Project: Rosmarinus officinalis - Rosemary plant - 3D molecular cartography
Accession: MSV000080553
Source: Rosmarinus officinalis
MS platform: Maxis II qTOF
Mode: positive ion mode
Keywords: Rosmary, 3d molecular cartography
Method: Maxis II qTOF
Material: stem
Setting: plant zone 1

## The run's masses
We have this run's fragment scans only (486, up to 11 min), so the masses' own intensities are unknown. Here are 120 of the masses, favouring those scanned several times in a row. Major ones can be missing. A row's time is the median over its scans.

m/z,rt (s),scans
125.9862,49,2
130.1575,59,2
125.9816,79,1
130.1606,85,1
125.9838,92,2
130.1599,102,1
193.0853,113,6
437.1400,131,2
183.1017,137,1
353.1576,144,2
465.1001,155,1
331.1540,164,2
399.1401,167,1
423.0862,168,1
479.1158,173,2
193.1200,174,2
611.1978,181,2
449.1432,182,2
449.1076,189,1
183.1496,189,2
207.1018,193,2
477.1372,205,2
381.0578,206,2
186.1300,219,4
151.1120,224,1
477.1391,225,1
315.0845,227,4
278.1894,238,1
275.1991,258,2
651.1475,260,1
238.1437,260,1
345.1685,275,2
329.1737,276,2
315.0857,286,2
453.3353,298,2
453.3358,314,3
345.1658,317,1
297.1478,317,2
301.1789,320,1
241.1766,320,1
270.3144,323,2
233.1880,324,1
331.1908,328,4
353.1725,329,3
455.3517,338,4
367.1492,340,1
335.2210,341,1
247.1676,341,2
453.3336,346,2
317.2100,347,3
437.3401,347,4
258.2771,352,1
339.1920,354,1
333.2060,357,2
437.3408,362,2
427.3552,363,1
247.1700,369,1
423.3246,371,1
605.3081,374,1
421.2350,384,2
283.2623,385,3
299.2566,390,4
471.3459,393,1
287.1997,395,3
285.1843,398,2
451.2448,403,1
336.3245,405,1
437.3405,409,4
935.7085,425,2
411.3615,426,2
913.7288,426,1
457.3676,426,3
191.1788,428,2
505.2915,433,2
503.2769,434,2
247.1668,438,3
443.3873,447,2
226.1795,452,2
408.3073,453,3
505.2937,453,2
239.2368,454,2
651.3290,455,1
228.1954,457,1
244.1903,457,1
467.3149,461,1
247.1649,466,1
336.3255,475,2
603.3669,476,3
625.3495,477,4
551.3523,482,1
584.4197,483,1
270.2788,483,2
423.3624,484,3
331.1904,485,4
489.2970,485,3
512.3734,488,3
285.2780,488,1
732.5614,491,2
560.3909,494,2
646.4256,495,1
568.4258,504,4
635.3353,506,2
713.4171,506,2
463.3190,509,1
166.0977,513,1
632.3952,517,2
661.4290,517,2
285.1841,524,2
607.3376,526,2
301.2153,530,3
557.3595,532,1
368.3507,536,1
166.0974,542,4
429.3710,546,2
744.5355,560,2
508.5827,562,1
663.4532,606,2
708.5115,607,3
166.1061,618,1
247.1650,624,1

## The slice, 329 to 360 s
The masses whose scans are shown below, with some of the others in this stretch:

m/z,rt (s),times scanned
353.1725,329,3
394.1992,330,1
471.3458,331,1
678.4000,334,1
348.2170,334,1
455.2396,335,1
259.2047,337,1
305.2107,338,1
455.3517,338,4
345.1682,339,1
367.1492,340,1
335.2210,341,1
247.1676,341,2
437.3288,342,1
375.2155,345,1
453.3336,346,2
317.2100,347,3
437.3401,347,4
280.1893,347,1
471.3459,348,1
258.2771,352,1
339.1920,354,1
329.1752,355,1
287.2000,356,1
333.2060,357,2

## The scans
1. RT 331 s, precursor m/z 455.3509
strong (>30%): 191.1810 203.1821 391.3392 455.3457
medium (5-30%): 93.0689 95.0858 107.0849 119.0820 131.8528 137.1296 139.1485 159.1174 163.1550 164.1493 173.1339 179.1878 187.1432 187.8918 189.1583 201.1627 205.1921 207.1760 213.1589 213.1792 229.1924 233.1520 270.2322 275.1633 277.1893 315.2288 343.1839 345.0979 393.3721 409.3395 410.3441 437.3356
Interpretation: Small ions: 163.1550 C6H19N4O+, 159.1174 C12H15+, 139.1485 C10H19+, 107.0849 C8H11+, 95.0858 C7H11+. No formula scored well. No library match.

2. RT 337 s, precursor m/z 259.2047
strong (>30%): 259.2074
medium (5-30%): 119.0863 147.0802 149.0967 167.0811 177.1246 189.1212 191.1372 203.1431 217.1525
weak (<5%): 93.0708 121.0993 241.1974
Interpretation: Precursor loses C4H8 to 203.1431. Small ions: 149.0967 C10H13O+, 119.0863 C9H11+. No formula scored well. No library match.

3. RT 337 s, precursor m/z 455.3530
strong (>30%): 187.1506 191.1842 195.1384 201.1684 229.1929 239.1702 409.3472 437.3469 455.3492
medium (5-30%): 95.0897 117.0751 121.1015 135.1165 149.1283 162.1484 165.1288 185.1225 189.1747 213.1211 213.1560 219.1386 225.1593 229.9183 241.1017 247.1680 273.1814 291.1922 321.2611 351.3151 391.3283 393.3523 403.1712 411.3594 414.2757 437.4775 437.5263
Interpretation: Ion formula C30H47O3+; adduct and structure open.

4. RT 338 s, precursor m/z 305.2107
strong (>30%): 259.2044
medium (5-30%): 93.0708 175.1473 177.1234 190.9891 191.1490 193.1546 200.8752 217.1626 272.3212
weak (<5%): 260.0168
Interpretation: Ion formula probably C19H29O3+.
Structure candidates for C19H28O3 [M+H]+, most likely first: COc1ccc(CC(C)(C)C)cc1C1(C(=O)O)CCCCC1: 0.06; 15-norlabda-8(20),12E-diene-14-carboxaldehyde-19-oic acid, C=C1CCC2C(C)(C(=O)O)CCCC2(C)C1CC=C(C)C=O: 0.04; none of these: 0.90
Annotated peaks: 175.1473 C13H19+; 259.2044 C18H27O+

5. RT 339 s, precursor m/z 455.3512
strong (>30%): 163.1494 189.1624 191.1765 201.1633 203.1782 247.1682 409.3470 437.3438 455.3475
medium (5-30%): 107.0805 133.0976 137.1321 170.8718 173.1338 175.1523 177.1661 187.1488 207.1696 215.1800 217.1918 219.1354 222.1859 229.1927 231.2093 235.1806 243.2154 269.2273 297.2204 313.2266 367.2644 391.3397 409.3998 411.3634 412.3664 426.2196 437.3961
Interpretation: Ion formula C30H47O3+; adduct and structure open.
Structure candidates, most likely first: Echinocystic acid, CC1(C)CCC2(C(=O)O)C(O)CC3(C)C(=CCC4C5(C)CCC(O)C(C)(C)C5CCC43C)C2C1 as [M+H-H2O]+: 0.11; Abruslactone A, CC12CC(OC1=O)C1(C)CCC3(C)C(=CCC4C5(C)CCC(O)C(C)(C)C5CCC43C)C1C2 as [M+H]+: 0.06; 3-Hydroxy-11-ursen-28,13-olide, CC1CCC23CCC4(C)C5(C)CCC6C(C)(C)C(O)CCC6(C)C5C=CC4(OC2=O)C3C1C as [M+H]+: 0.05; CC1(C)CC2C3=CCC4C5(C)CCC(O)C(C)(C)C5CCC4(C)C3(C)CCC2(C(=O)O)CC1O as [M+H-H2O]+: 0.05; none of these: 0.73
Annotated peaks: 137.1321 C10H17+; 187.1488 C14H19+; 189.1624 C14H21+; 201.1633 C15H21+; 203.1782 C15H23+; 215.1800 C16H23+; 229.1927 C17H25+; 231.2093 C17H27+; 247.1682 C16H23O2+; 269.2273 C20H29+; 297.2204 C21H29O+; 367.2644 C25H35O2+; 409.3470 C29H45O+; 411.3634 C29H47O+; 455.3475 C30H47O3+ precursor

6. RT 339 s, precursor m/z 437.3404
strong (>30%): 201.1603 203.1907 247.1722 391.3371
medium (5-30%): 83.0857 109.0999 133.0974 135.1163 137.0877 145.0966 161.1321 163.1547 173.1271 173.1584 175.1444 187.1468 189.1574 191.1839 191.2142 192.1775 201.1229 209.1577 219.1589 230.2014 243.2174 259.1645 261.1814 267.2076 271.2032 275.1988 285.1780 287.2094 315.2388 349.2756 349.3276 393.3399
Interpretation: Small ions: 163.1547 C6H19N4O+, 161.1321 C12H17+, 135.1163 C10H15+, 83.0857 C6H11+. No formula scored well. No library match.

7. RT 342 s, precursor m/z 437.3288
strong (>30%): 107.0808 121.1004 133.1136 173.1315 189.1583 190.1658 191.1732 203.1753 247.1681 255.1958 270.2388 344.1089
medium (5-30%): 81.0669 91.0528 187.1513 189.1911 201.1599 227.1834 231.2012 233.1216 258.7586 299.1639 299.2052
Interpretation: Small ions: 121.1004 C9H13+, 107.0808 C3H11N2O2+. No formula scored well. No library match.

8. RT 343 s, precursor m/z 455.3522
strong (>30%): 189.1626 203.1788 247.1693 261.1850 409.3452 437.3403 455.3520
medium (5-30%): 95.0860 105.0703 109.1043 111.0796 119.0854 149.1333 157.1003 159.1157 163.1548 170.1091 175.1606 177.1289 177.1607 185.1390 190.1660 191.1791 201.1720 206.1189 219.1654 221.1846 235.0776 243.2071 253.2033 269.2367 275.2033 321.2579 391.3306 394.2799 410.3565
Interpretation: Ion formula C30H47O3+; adduct and structure open.
Annotated peaks: 95.0860 C7H11+; 105.0703 C8H9+; 111.0796 C7H11O+; 119.0854 C9H11+; 157.1003 C12H13+; 159.1157 C12H15+; 189.1626 C14H21+; 191.1791 C14H23+; 203.1788 C15H23+; 247.1693 C16H23O2+; 261.1850 C17H25O2+; 321.2579 C24H33+; 409.3452 C29H45O+; 437.3403 C30H45O2+; 455.3520 C30H47O3+ precursor

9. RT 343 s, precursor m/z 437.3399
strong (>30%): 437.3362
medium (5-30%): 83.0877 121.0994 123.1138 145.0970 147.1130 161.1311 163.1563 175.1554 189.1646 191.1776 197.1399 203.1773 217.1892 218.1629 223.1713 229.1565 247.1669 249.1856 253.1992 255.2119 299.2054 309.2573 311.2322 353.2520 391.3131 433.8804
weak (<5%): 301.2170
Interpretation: Ion formula probably C30H45O2+.

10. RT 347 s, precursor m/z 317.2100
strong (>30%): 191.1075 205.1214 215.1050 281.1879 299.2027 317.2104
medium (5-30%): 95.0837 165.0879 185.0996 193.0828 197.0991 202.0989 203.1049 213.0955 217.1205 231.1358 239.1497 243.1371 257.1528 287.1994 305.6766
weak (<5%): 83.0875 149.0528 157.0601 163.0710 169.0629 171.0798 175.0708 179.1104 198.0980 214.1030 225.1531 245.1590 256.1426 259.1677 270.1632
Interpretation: Ion formula probably C20H29O3+.
Annotated peaks: 171.0798 C12H11O+; 191.1075 C12H15O2+; 203.1049 C13H15O2+; 205.1214 C13H17O2+; 215.1050 C14H15O2+; 217.1205 C14H17O2+; 231.1358 C15H19O2+; 243.1371 C16H19O2+; 257.1528 C17H21O2+; 259.1677 C17H23O2+; 281.1879 C20H25O+; 287.1994 C19H27O2+; 317.2104 C20H29O3+ precursor

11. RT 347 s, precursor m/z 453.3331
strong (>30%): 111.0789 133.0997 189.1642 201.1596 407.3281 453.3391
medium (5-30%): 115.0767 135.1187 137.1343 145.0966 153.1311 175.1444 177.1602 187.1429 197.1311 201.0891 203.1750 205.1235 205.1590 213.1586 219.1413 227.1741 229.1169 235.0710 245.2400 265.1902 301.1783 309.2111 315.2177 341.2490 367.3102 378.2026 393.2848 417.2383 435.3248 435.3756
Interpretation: Precursor loses CH2O2 to 407.3281. Candidate ion formulas, none certain: C25H45N2O5+ 0.82. The first would be C25H44N2O5 as [M+H]+. If C25H45N2O5+: assigned ions: 407.3281 C24H43N2O3+, 341.2490 C23H33O2+, 315.2177 C17H31O5+, 265.1902 C15H25N2O2+, 229.1169 C10H17N2O4+, 227.1741 C12H23N2O2+, 213.1586 C11H21N2O2+, 205.1590 C14H21O+, 203.1750 C10H23N2O2+, 201.1596 C10H21N2O2+, 201.0891 C13H13O2+, 197.1311 C15H17+, 189.1642 C14H21+, 187.1429 C9H19N2O2+, 177.1602 C8H21N2O2+, 175.1444 C8H19N2O2+, 145.0966 C6H13N2O2+, 133.0997 C10H13+, 111.0789 C7H11O+. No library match.

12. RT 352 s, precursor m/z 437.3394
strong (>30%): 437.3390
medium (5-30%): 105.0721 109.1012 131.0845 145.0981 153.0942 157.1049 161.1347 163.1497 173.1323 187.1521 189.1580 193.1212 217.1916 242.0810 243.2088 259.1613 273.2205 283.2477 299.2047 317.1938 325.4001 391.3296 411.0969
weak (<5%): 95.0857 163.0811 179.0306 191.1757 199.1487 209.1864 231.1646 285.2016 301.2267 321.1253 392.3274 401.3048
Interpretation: Ion formula probably C30H45O2+. A better scan would help confirm this.

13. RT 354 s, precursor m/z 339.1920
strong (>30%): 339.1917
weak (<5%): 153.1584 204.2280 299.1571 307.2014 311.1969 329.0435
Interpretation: Ion formula probably C20H28NaO3+. This ion alone may not settle the call.

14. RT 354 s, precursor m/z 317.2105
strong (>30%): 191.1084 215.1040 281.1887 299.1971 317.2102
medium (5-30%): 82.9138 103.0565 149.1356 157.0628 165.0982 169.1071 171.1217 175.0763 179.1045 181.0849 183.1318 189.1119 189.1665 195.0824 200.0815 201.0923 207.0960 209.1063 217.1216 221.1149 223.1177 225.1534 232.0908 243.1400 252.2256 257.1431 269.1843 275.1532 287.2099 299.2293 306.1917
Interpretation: Ion formula probably C20H29O3+. A better scan would help confirm this.

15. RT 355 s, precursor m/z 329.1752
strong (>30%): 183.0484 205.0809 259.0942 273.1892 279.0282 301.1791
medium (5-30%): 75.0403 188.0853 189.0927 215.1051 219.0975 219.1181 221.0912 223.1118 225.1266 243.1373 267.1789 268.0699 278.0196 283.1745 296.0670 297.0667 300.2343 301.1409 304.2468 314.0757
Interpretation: Ion formula C20H25O4+; adduct and structure open.

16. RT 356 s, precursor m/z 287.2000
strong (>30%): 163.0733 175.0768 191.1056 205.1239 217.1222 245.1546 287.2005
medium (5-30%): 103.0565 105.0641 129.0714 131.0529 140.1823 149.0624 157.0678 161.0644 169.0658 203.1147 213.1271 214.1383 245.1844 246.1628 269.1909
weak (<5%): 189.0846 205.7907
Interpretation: Ion formula C19H27O2+; adduct and structure open. Possibly formed in the source.

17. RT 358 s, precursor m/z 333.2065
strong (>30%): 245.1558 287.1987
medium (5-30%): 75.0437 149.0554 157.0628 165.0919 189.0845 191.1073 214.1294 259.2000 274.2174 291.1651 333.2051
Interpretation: Ion formula probably C20H29O4+. This ion alone may not settle the call.
Annotated peaks: 75.0437 C3H7O2+; 191.1073 C12H15O2+; 287.1987 C19H27O2+; 333.2051 C20H29O4+ precursor

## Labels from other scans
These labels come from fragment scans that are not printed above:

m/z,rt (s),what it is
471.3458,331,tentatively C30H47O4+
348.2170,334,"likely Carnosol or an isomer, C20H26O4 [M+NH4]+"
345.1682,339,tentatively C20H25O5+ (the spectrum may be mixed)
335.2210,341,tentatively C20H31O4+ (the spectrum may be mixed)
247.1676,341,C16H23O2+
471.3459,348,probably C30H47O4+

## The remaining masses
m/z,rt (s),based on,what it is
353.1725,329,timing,probably [M+Na]+ of the molecule that gives 348.2170 (likely Carnosol or an isomer)
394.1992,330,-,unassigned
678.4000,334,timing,probably [2M+NH4]+ of the molecule that gives 348.2170 (likely Carnosol or an isomer)
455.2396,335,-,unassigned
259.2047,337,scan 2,unassigned
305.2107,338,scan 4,tentatively C19H29O3+
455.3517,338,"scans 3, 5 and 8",probably C30H47O3+
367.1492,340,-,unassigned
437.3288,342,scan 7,unassigned
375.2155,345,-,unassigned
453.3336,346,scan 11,unassigned
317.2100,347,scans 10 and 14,tentatively C20H29O3+
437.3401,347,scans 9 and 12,tentatively C30H45O2+
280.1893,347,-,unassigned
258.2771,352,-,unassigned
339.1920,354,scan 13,tentatively C20H28NaO3+
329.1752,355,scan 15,probably C20H25O4+
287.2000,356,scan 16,probably C19H27O2+
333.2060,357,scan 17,tentatively C20H29O4+

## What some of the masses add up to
- At 334 s, 3 masses probably come from one molecule, likely Carnosol or an isomer (C20H26O4): 348.2170 [M+NH4]+, 353.1725 [M+Na]+ and 678.4000 [2M+NH4]+.